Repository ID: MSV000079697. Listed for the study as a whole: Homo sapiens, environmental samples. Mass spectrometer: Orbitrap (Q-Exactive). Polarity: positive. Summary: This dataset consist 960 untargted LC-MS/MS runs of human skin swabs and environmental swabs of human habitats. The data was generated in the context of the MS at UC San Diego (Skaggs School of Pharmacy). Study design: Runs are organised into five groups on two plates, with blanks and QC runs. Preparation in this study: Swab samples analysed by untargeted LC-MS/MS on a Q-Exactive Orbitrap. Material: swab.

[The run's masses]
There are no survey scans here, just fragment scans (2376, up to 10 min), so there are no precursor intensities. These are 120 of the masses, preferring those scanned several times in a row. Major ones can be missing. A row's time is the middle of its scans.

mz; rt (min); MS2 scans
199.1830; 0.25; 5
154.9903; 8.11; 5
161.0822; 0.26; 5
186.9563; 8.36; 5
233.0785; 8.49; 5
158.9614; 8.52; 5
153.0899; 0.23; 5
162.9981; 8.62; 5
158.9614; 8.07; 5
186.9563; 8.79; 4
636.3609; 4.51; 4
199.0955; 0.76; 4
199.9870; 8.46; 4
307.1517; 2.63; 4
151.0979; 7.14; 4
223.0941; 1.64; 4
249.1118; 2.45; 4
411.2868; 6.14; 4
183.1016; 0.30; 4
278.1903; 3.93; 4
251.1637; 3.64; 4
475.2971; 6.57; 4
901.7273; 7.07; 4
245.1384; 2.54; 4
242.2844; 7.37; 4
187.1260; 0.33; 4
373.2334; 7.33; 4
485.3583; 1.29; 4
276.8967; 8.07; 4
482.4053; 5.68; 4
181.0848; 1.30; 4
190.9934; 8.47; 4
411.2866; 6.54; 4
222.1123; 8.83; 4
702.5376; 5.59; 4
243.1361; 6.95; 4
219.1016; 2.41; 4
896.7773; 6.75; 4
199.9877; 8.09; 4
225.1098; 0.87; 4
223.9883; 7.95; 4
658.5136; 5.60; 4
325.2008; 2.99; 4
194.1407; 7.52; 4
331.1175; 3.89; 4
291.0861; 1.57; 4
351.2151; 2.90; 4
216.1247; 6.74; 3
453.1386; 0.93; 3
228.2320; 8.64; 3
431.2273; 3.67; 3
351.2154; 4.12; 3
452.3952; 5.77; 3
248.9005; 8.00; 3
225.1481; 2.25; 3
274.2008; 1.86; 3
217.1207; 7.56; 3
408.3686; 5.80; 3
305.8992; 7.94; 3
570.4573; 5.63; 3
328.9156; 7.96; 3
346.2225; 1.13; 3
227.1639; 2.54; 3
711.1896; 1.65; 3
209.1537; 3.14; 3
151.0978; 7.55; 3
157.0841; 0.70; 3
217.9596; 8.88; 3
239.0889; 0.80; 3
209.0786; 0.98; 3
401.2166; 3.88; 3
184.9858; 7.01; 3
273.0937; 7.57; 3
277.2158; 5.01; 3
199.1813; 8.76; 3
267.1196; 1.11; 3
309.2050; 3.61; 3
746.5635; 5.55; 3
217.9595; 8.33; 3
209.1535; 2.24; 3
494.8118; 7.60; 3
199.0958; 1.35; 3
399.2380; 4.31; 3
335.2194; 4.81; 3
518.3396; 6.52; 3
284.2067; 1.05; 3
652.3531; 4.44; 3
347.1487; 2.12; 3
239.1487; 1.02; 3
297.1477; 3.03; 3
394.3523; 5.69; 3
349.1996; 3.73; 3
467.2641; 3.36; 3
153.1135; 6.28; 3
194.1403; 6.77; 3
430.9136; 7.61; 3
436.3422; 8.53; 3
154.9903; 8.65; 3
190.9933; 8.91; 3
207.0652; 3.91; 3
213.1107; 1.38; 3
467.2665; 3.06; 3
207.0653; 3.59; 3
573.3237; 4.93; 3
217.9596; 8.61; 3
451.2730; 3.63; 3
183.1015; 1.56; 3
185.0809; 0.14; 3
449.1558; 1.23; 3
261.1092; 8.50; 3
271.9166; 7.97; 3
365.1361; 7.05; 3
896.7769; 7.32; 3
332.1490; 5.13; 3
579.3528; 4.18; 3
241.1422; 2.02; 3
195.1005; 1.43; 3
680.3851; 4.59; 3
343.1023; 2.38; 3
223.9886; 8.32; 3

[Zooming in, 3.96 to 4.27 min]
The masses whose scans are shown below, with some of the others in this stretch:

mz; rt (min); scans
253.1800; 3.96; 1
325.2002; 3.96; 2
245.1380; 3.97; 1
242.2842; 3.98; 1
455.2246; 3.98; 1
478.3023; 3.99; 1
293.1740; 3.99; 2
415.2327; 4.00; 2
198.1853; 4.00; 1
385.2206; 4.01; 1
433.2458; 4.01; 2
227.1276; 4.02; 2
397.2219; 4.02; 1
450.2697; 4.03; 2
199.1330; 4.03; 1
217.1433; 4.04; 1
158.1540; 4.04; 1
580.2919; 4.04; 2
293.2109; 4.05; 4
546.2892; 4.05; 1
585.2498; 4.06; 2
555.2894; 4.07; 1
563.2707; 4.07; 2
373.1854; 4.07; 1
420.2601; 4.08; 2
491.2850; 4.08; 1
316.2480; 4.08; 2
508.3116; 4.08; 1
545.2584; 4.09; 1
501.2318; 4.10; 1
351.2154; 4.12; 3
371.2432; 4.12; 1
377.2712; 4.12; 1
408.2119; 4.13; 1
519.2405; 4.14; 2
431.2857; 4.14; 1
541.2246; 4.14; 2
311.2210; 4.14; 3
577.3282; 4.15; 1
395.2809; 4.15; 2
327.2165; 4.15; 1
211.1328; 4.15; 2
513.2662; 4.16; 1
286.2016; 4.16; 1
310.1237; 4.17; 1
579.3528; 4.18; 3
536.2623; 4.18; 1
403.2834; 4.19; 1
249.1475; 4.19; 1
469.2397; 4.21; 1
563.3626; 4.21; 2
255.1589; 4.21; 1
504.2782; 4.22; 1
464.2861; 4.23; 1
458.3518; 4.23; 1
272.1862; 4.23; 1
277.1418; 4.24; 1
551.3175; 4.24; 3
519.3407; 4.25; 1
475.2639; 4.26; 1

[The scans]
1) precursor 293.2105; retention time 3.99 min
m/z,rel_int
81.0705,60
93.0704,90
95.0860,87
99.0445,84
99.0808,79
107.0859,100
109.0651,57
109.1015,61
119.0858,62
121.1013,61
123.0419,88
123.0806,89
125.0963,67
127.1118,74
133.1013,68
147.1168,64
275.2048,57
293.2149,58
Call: Composition C18H29O3+; not identified further.
Peak assignments:
81.0705: C6H9+
93.0704: C7H9+
95.0860: C7H11+
99.0445: C5H7O2+
99.0808: C6H11O+
107.0859: C8H11+
109.0651: C7H9O+
109.1015: C8H13+
119.0858: C9H11+
121.1013: C9H13+
127.1118: C8H15O+
133.1013: C10H13+
147.1168: C11H15+
293.2149: precursor

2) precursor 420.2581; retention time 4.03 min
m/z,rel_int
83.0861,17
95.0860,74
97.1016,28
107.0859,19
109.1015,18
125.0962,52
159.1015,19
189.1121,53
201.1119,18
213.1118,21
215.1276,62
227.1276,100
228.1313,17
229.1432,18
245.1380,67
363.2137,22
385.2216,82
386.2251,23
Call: Best ion formula, uncertain: C20H38NO8+.
Peak assignments:
83.0861: C6H11+
95.0860: C7H11+
97.1016: C7H13+
107.0859: C8H11+
109.1015: C8H13+
159.1015: C8H15O3+
189.1121: C9H17O4+
201.1119: C10H17O4+
213.1118: C11H17O4+
215.1276: C11H19O4+
227.1276: C12H19O4+
229.1432: C12H21O4+
245.1380: C12H21O5+
385.2216: C20H33O7+ (H2O + NH3 lost)

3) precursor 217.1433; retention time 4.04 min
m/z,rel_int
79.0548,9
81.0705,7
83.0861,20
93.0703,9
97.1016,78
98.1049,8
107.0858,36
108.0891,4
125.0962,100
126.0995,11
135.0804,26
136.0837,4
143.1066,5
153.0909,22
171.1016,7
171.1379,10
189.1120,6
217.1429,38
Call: [M+H]+ of C11H20O4; best candidate, uncertain: azelaic acid monoethyl ester, CCOC(=O)CCCCCCCC(=O)O.
Ranked candidates for C11H20O4 [M+H]+:
azelaic acid monoethyl ester, CCOC(=O)CCCCCCCC(=O)O 0.55
Undecanedioic acid, O=C(O)CCCCCCCCCC(=O)O 0.03
other 0.42
Peak assignments:
79.0548: C6H7+
81.0705: C6H9+
83.0861: C6H11+
93.0703: C7H9+
97.1016: C7H13+
107.0858: C8H11+
143.1066: C8H15O2+ (C3H6O2 lost)
153.0909: C9H13O2+
171.1016: C9H15O3+ (C2H6O lost)
171.1379: C10H19O2+ (CH2O2 lost)
189.1120: C9H17O4+ (C2H4 lost)
217.1429: precursor

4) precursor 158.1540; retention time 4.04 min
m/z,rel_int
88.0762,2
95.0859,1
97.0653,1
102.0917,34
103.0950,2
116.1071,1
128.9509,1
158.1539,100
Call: Likely formula C9H19NO ([M+H]+, ion C9H20NO+).
Peak assignments:
88.0762: C4H10NO+ (C5H10 lost)
102.0917: C5H12NO+ (C4H8 lost)
158.1539: precursor

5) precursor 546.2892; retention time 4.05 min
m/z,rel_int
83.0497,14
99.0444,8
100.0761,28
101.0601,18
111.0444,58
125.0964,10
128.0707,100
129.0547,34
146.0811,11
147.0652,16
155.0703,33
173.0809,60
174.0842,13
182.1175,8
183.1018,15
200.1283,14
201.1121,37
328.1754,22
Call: Likely formula C26H43NO11 ([M+H]+, ion C26H44NO11+).
Peak assignments:
83.0497: C5H7O+
99.0444: C5H7O2+
100.0761: C5H10NO+
101.0601: C5H9O2+
111.0444: C6H7O2+
128.0707: C6H10NO2+
129.0547: C6H9O3+
146.0811: C6H12NO3+
147.0652: C6H11O4+
155.0703: C8H11O3+
173.0809: C8H13O4+
182.1175: C10H16NO2+
183.1018: C10H15O3+
200.1283: C10H18NO3+
201.1121: C10H17O4+
328.1754: C16H26NO6+

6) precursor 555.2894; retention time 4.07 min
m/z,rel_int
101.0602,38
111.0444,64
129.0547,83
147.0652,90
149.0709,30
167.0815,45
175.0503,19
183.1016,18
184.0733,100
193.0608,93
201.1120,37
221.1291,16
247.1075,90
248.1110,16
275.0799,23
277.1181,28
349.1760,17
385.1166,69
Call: By mass alone: 111.0444 C6H7O2+, 101.0602 C5H9O2+. Ranked ion formulas (unconfirmed): C27H43N2O10+ 0.14.

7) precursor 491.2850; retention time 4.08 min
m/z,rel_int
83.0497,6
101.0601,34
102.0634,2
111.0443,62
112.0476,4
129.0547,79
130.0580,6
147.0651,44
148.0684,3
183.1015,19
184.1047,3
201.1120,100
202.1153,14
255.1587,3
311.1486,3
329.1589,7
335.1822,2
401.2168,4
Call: Likely O=C(CCCCC(=O)OCCCCOC(=O)CCCCC(=O)OCCCCO)OCCCCO (C24H42O10, [M+H]+). Class: Carboxylic acids and derivatives.
Ranked candidates for C24H42O10 [M+H]+:
O=C(CCCCC(=O)OCCCCOC(=O)CCCCC(=O)OCCCCO)OCCCCO 0.72
other 0.28
Peak assignments:
83.0497: C5H7O+
101.0601: C5H9O2+
111.0443: C6H7O2+
129.0547: C6H9O3+
147.0651: C6H11O4+
183.1015: C10H15O3+
201.1120: C10H17O4+ (*C(=O)CCCCC(=O)OCCCCO)
329.1589: C16H25O7+
401.2168: C20H33O8+ (*C(=O)CCCCC(=O)OCCCCOC(=O)CCCCC(=O)OCCCCO)

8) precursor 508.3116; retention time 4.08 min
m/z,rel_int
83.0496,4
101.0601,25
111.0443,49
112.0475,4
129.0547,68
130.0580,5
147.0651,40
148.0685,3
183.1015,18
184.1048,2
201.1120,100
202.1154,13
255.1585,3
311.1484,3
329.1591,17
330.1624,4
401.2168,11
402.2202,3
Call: Comes out with scan 7, and together they fit one molecule, C24H42O10, as [M+H]+ there and [M+NH4]+ here. Likely O=C(CCCCC(=O)OCCCCOC(=O)CCCCC(=O)OCCCCO)OCCCCO (C24H42O10, [M+NH4]+). Class: Carboxylic acids and derivatives.
Ranked candidates for C24H42O10 [M+NH4]+:
O=C(CCCCC(=O)OCCCCOC(=O)CCCCC(=O)OCCCCO)OCCCCO 0.78
other 0.22
Peak assignments:
83.0496: C5H7O+
101.0601: C5H9O2+
111.0443: C6H7O2+
129.0547: C6H9O3+
147.0651: C6H11O4+
183.1015: C10H15O3+
201.1120: C10H17O4+ (*C(=O)CCCCC(=O)OCCCCO)

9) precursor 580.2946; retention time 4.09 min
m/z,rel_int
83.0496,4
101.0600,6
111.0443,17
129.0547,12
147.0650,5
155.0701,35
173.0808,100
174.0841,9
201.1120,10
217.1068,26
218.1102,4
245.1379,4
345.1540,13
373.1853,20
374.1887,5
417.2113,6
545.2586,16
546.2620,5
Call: Likely formula C26H42O13 ([M+NH4]+, ion C26H46NO13+). Class: Carboxylic acids and derivatives.
Peak assignments:
101.0600: C5H9O2+
111.0443: C6H7O2+
129.0547: C6H9O3+
147.0650: C6H11O4+
155.0701: C8H11O3+
173.0808: C8H13O4+
201.1120: C10H17O4+
217.1068: C10H17O5+
245.1379: C12H21O5+
345.1540: C16H25O8+
373.1853: C18H29O8+
417.2113: C20H33O9+
545.2586: C26H41O12+ (H2O + NH3 lost)

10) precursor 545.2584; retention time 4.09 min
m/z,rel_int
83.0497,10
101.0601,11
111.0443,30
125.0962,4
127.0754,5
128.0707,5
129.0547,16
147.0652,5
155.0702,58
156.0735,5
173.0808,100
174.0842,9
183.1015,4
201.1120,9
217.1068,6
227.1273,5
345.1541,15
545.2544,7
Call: Best ion formula, uncertain: C26H41O12+.
Peak assignments:
83.0497: C5H7O+
101.0601: C5H9O2+
111.0443: C6H7O2+
127.0754: C7H11O2+
129.0547: C6H9O3+
147.0652: C6H11O4+
155.0702: C8H11O3+
173.0808: C8H13O4+
183.1015: C10H15O3+
201.1120: C10H17O4+
217.1068: C10H17O5+
227.1273: C12H19O4+
345.1541: C16H25O8+
545.2544: precursor

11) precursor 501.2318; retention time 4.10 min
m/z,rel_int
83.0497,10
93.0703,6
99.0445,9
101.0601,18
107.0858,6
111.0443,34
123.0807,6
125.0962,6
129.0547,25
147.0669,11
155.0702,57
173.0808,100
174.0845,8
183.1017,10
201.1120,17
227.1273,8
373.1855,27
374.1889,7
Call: Best ion formula, uncertain: C24H37O11+.
Peak assignments:
83.0497: C5H7O+
93.0703: C7H9+
99.0445: C5H7O2+
101.0601: C5H9O2+
107.0858: C8H11+
111.0443: C6H7O2+
129.0547: C6H9O3+
155.0702: C8H11O3+
173.0808: C8H13O4+
183.1017: C10H15O3+
201.1120: C10H17O4+
227.1273: C12H19O4+
373.1855: C18H29O8+

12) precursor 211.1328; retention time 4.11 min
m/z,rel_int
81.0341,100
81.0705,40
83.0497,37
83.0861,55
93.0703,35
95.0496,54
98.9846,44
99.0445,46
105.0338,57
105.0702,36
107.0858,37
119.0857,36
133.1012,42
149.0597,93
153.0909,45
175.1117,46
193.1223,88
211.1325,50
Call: Composition C12H19O3+; not identified further.
Peak assignments:
81.0341: C5H5O+
81.0705: C6H9+
83.0497: C5H7O+
83.0861: C6H11+
93.0703: C7H9+
95.0496: C6H7O+
99.0445: C5H7O2+
105.0338: C7H5O+
105.0702: C8H9+
107.0858: C8H11+
119.0857: C9H11+ (C3H8O3 lost)
133.1012: C10H13+ (C2H6O3 lost)
149.0597: C9H9O2+
153.0909: C9H13O2+ (C3H6O lost)
175.1117: C12H15O+ (2 H2O lost)
193.1223: C12H17O2+ (H2O lost)
211.1325: precursor

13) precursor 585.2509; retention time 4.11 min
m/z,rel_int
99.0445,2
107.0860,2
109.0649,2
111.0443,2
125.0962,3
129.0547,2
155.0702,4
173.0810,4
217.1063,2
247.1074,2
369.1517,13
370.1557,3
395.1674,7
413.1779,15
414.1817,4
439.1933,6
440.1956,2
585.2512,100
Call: Likely formula C26H42O13 ([M+Na]+, ion C26H42NaO13+). Class: Carboxylic acids and derivatives. Another ion of the same compound would help confirm this.
Peak assignments:
99.0445: C5H7O2+
107.0860: C8H11+
109.0649: C7H9O+
111.0443: C6H7O2+
129.0547: C6H9O3+
155.0702: C8H11O3+
173.0810: C8H13O4+
217.1063: C10H17O5+
369.1517: C16H26NaO8+
395.1674: C18H28NaO8+
413.1779: C18H30NaO9+
439.1933: C20H32NaO9+
585.2512: precursor

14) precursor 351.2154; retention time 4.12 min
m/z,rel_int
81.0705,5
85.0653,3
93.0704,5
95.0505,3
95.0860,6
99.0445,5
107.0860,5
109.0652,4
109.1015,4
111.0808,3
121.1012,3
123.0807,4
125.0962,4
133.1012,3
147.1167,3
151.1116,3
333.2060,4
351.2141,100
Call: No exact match. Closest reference: FA 18:3;O2 ([M+H-H2O]+ 293.2111), shifted by +58.0055 (+C2H2O2). 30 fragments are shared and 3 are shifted. That gives C20H31O5+. Treat the relationship as a lead only.
Peak assignments:
81.0705: C6H9+
85.0653: C5H9O+
93.0704: C7H9+
95.0860: C7H11+
107.0860: C8H11+
109.0652: C7H9O+
109.1015: C8H13+
111.0808: C7H11O+
121.1012: C9H13+
133.1012: C10H13+
147.1167: C11H15+
151.1116: C10H15O+
333.2060: C20H29O4+ (H2O lost)
351.2141: precursor

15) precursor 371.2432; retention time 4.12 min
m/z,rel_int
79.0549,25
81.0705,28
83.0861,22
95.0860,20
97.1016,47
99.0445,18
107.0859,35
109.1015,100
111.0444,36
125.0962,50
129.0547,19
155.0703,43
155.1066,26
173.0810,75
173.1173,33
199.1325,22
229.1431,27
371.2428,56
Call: Best ion formula, uncertain: C20H35O6+. This scan alone may not settle the call.
Peak assignments:
79.0549: C6H7+
81.0705: C6H9+
83.0861: C6H11+
95.0860: C7H11+
97.1016: C7H13+
99.0445: C5H7O2+
107.0859: C8H11+
109.1015: C8H13+
111.0444: C6H7O2+
129.0547: C6H9O3+
155.0703: C8H11O3+
155.1066: C9H15O2+
173.0810: C8H13O4+
173.1173: C9H17O3+
199.1325: C11H19O3+
229.1431: C12H21O4+
371.2428: precursor

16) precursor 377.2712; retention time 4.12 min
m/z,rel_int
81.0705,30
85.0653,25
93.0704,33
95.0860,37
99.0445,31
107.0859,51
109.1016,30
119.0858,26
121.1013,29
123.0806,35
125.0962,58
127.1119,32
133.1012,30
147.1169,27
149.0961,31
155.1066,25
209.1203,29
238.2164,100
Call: By mass alone: 147.1169 C11H15+, 133.1012 C10H13+, 127.1119 C8H15O+, 121.1013 C9H13+, 119.0858 C9H11+, 109.1016 C8H13+, 107.0859 C8H11+, 99.0445 C5H7O2+, 95.0860 C7H11+, 93.0704 C7H9+, 85.0653 C5H9O+, 81.0705 C6H9+.

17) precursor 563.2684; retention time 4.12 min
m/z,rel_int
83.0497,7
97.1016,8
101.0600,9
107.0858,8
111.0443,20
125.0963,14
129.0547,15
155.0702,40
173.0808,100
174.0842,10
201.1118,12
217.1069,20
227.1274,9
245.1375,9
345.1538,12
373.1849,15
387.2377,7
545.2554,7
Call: Likely formula C26H42O13 ([M+H]+, ion C26H43O13+).
Peak assignments:
83.0497: C5H7O+
97.1016: C7H13+
101.0600: C5H9O2+
107.0858: C8H11+
111.0443: C6H7O2+
129.0547: C6H9O3+
155.0702: C8H11O3+
173.0808: C8H13O4+
201.1118: C10H17O4+
217.1069: C10H17O5+
227.1274: C12H19O4+
245.1375: C12H21O5+
345.1538: C16H25O8+
373.1849: C18H29O8+
387.2377: C20H35O7+

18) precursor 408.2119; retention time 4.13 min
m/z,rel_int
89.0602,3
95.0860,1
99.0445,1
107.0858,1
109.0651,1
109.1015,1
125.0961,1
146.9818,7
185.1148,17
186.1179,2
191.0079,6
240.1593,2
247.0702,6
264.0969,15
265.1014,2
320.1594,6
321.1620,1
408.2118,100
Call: Ranked ion formulas (unconfirmed): C16H36NNaO7P+ 0.72. Top candidate: [M+Na]+ of C16H36NO7P. If C16H36NNaO7P+: fragments: 320.1594 C12H28NNaO5P+, 264.0969 C8H20NNaO5P+, 247.0702 C8H17NaO5P+, 240.1593 C13H22NO3+, 191.0079 C4H9NaO5P+, 185.1148 C8H18NaO3+, 146.9818 C2H5NaO4P+, 109.1015 C8H13+, 109.0651 C7H9O+, 107.0858 C8H11+, 99.0445 C5H7O2+, 95.0860 C7H11+, 89.0602 C4H9O2+.

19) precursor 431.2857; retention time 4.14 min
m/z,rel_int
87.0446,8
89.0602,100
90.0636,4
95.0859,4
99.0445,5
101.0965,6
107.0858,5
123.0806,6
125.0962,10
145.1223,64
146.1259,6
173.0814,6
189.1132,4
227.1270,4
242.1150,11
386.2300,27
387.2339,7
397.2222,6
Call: Losses from the precursor: C2H7N to 386.2300. By mass alone: 101.0965 C6H13O+, 89.0602 C4H9O2+, 87.0446 C4H7O2+. Ranked ion formulas (unconfirmed): C20H39N4O6+ 0.12.

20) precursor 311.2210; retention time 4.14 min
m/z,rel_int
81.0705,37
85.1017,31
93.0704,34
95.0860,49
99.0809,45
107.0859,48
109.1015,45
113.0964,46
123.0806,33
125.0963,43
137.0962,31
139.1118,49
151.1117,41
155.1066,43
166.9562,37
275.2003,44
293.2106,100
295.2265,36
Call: Composition C18H31O4+; not identified further.
Peak assignments:
81.0705: C6H9+
85.1017: C6H13+
93.0704: C7H9+
95.0860: C7H11+
99.0809: C6H11O+
107.0859: C8H11+
109.1015: C8H13+
113.0964: C7H13O+
137.0962: C9H13O+
139.1118: C9H15O+
151.1117: C10H15O+
155.1066: C9H15O2+
275.2003: C18H27O2+ (2 H2O lost)
293.2106: C18H29O3+ (H2O lost)

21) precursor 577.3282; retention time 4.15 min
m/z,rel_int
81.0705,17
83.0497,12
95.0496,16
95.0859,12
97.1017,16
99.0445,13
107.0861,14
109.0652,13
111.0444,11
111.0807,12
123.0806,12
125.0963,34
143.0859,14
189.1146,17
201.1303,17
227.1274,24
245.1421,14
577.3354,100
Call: By mass alone: 143.0859 C11H11+, 111.0807 C7H11O+, 111.0444 C6H7O2+, 109.0652 C7H9O+, 107.0861 C8H11+, 99.0445 C5H7O2+, 97.1017 C7H13+, 95.0859 C7H11+, 95.0496 C6H7O+, 83.0497 C5H7O+, 81.0705 C6H9+.

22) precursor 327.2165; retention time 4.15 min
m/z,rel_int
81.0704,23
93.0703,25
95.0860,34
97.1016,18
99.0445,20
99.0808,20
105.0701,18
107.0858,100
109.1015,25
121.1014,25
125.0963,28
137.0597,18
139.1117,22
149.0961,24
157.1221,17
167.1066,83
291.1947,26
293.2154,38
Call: Likely formula C18H30O5 ([M+H]+, ion C18H31O5+).
Peak assignments:
81.0704: C6H9+
93.0703: C7H9+
95.0860: C7H11+
97.1016: C7H13+
99.0445: C5H7O2+
99.0808: C6H11O+
105.0701: C8H9+
107.0858: C8H11+
109.1015: C8H13+
121.1014: C9H13+
137.0597: C8H9O2+
139.1117: C9H15O+
149.0961: C10H13O+
157.1221: C9H17O2+
167.1066: C10H15O2+
291.1947: C18H27O3+ (2 H2O lost)

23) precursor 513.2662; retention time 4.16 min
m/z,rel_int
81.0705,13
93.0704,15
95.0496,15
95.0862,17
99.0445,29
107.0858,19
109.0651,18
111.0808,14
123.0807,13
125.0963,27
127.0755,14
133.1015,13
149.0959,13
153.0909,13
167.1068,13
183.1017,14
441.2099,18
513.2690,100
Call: Comes out with scan 7, and the two masses fit one molecule, C24H42O10, as [M+H]+ there and [M+Na]+ here. From this scan alone: By mass alone: 133.1015 C10H13+, 111.0808 C7H11O+, 109.0651 C7H9O+, 107.0858 C8H11+, 99.0445 C5H7O2+, 95.0862 C7H11+, 95.0496 C6H7O+, 93.0704 C7H9+, 81.0705 C6H9+.

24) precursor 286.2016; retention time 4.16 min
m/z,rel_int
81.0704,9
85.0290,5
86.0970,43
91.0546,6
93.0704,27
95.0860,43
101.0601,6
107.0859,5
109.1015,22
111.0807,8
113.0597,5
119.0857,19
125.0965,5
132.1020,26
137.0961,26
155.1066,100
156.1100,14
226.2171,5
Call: Composition C15H28NO4+; not identified further. Class: Carboxylic acids and derivatives.
Peak assignments:
81.0704: C6H9+
85.0290: C4H5O2+
86.0970: C5H12N+
91.0546: C7H7+
93.0704: C7H9+
95.0860: C7H11+
101.0601: C5H9O2+
107.0859: C8H11+
109.1015: C8H13+
111.0807: C7H11O+
113.0597: C6H9O2+
119.0857: C9H11+
132.1020: C6H14NO2+
137.0961: C9H13O+
155.1066: C9H15O2+

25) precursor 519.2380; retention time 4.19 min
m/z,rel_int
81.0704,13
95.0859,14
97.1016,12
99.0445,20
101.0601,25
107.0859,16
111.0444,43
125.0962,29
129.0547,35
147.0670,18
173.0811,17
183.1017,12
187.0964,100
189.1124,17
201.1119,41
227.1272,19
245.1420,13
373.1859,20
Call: By mass alone: 111.0444 C6H7O2+, 107.0859 C8H11+, 101.0601 C5H9O2+, 99.0445 C5H7O2+, 97.1016 C7H13+, 95.0859 C7H11+, 81.0704 C6H9+. Ranked ion formulas (unconfirmed): C19H39N2O14+ 0.16.

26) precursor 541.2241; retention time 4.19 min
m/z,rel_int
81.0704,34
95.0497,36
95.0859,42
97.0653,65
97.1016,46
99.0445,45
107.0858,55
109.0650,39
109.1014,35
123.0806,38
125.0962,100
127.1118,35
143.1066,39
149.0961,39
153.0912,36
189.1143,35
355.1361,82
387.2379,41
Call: Likely formula C24H38O12 ([M+Na]+, ion C24H38NaO12+). This scan alone may not settle the call.
Ranked candidates for C24H38O12 [M+Na]+:
O=C(O)CCCCC(=O)OCCOC(=O)CCCCCCC(=O)OCCOC(=O)CCCCC(=O)O (in silico) 0.11
other 0.89
Peak assignments:
81.0704: C6H9+
95.0497: C6H7O+
95.0859: C7H11+
97.0653: C6H9O+
97.1016: C7H13+
99.0445: C5H7O2+
107.0858: C8H11+
109.0650: C7H9O+
109.1014: C8H13+
127.1118: C8H15O+
143.1066: C8H15O2+
149.0961: C10H13O+
153.0912: C9H13O2+
355.1361: C15H24NaO8+
387.2379: C20H35O7+

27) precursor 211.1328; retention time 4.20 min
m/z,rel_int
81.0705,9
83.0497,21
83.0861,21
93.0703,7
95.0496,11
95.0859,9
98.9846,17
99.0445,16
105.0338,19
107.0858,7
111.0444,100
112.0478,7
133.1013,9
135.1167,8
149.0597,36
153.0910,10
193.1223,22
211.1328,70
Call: Composition C12H19O3+; not identified further.
Peak assignments:
81.0705: C6H9+
83.0497: C5H7O+
83.0861: C6H11+
93.0703: C7H9+
95.0496: C6H7O+
95.0859: C7H11+
99.0445: C5H7O2+
105.0338: C7H5O+
107.0858: C8H11+
111.0444: C6H7O2+
133.1013: C10H13+ (C2H6O3 lost)
135.1167: C10H15+ (C2H4O3 lost)
149.0597: C9H9O2+
153.0910: C9H13O2+ (C3H6O lost)
193.1223: C12H17O2+ (H2O lost)
211.1328: precursor

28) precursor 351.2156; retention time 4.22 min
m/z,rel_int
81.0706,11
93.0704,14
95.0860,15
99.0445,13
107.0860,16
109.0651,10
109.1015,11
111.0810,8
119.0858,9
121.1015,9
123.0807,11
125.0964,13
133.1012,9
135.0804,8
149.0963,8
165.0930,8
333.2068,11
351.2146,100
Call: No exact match. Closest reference: FA 18:3;O2 ([M+H-H2O]+ 293.2111), shifted by +58.0055 (+C2H2O2). 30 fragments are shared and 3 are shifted. That gives C20H31O5+. The formula is firmer than the structure.
Peak assignments:
81.0706: C6H9+
93.0704: C7H9+
95.0860: C7H11+
107.0860: C8H11+
109.0651: C7H9O+
109.1015: C8H13+
111.0810: C7H11O+
119.0858: C9H11+
121.1015: C9H13+
133.1012: C10H13+
149.0963: C10H13O+
333.2068: C20H29O4+ (H2O lost)
351.2146: precursor

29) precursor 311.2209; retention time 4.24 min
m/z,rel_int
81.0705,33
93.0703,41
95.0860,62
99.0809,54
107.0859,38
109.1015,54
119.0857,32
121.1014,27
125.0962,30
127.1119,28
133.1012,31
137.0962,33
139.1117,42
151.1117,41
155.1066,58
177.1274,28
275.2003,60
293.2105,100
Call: Composition C18H31O4+; not identified further.
Peak assignments:
81.0705: C6H9+
93.0703: C7H9+
95.0860: C7H11+
99.0809: C6H11O+
107.0859: C8H11+
109.1015: C8H13+
119.0857: C9H11+
121.1014: C9H13+
127.1119: C8H15O+
133.1012: C10H13+
137.0962: C9H13O+
139.1117: C9H15O+
151.1117: C10H15O+
155.1066: C9H15O2+
177.1274: C12H17O+
275.2003: C18H27O2+ (2 H2O lost)
293.2105: C18H29O3+ (H2O lost)

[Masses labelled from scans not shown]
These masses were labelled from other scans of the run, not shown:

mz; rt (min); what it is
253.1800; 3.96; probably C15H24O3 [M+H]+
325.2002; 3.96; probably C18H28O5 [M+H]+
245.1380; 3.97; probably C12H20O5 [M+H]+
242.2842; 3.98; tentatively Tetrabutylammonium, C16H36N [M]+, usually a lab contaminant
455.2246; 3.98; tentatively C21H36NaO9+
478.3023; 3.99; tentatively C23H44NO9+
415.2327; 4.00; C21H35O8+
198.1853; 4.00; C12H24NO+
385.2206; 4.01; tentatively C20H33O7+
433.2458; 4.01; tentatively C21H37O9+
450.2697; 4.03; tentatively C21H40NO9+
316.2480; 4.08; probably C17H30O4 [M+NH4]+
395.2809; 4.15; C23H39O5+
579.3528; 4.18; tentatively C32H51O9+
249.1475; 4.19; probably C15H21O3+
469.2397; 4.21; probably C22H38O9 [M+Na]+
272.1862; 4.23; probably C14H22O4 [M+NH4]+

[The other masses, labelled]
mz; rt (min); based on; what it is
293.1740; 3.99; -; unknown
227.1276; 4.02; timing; probably [M+H-H2O]+ of the molecule that gives 245.1380 (C12H20O5)
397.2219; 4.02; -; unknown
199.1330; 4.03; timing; probably [M+H-H2O]+ of the molecule that gives 217.1433 (tentatively azelaic acid monoethyl ester)
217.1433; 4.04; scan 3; tentatively azelaic acid monoethyl ester, C11H20O4 [M+H]+
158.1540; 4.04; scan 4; probably C9H19NO [M+H]+
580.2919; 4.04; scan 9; probably C26H42O13 [M+NH4]+
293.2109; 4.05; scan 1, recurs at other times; C18H29O3+ (perhaps background, or a peak's tail)
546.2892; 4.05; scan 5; probably C26H43NO11 [M+H]+
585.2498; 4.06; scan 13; probably C26H42O13 [M+Na]+
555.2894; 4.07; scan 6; unknown
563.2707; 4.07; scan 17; probably C26H42O13 [M+H]+
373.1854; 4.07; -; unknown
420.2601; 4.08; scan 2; tentatively C20H38NO8+
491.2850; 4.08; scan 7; likely O=C(CCCCC(=O)OCCCCOC(=O)CCCCC(=O)OCCCCO)OCCCCO, C24H42O10 [M+H]+, usually a lab contaminant
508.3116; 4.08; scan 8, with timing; probably [M+NH4]+ of the molecule that gives 491.2850 (C24H42O10), usually a lab contaminant
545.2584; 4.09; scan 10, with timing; probably [M+H-H2O]+ of the molecule that gives 563.2707 (C26H42O13)
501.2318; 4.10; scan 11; tentatively C24H37O11+
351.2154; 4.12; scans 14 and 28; C20H31O5+
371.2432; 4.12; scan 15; tentatively C20H35O6+
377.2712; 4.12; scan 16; unknown
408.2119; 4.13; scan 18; unknown
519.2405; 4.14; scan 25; unknown
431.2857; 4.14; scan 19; unknown
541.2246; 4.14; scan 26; probably C24H38O12 [M+Na]+
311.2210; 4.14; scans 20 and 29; C18H31O4+
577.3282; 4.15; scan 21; unknown
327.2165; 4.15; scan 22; probably C18H30O5 [M+H]+
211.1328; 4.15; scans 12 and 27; C12H19O3+
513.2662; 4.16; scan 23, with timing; probably [M+Na]+ of the molecule that gives 491.2850 (C24H42O10), usually a lab contaminant
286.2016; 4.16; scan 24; C15H28NO4+
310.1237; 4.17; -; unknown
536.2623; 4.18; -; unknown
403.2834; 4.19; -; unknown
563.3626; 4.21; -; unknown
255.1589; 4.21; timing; probably [M+H]+ of the molecule that gives 272.1862 (C14H22O4)
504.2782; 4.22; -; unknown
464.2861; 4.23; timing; probably [M+NH4]+ of the molecule that gives 469.2397 (C22H38O9)
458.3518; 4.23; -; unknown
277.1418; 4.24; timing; probably [M+Na]+ of the molecule that gives 272.1862 (C14H22O4)
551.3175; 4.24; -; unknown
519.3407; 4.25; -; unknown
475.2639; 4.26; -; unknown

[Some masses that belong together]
- At 3.97 min, 2 masses probably come from one molecule, C12H20O5: 245.1380 [M+H]+ and 227.1276 [M+H-H2O]+.
- At 4.04 min, 2 masses probably come from one molecule, tentatively azelaic acid monoethyl ester (C11H20O4): 217.1433 [M+H]+ and 199.1330 [M+H-H2O]+.
- At 4.07 min, 2 masses probably come from one molecule, C26H42O13: 563.2707 [M+H]+ and 545.2584 [M+H-H2O]+.
- At 4.08 min, 3 masses probably come from one molecule, likely O=C(CCCCC(=O)OCCCCOC(=O)CCCCC(=O)OCCCCO)OCCCCO (C24H42O10), usually a lab contaminant: 491.2850 [M+H]+, 513.2662 [M+Na]+ and 508.3116 [M+NH4]+.
- At 4.21 min, 2 masses probably come from one molecule, C22H38O9: 469.2397 [M+Na]+ and 464.2861 [M+NH4]+.
- At 4.23 min, 3 masses probably come from one molecule, C14H22O4: 272.1862 [M+NH4]+, 255.1589 [M+H]+ and 277.1418 [M+Na]+.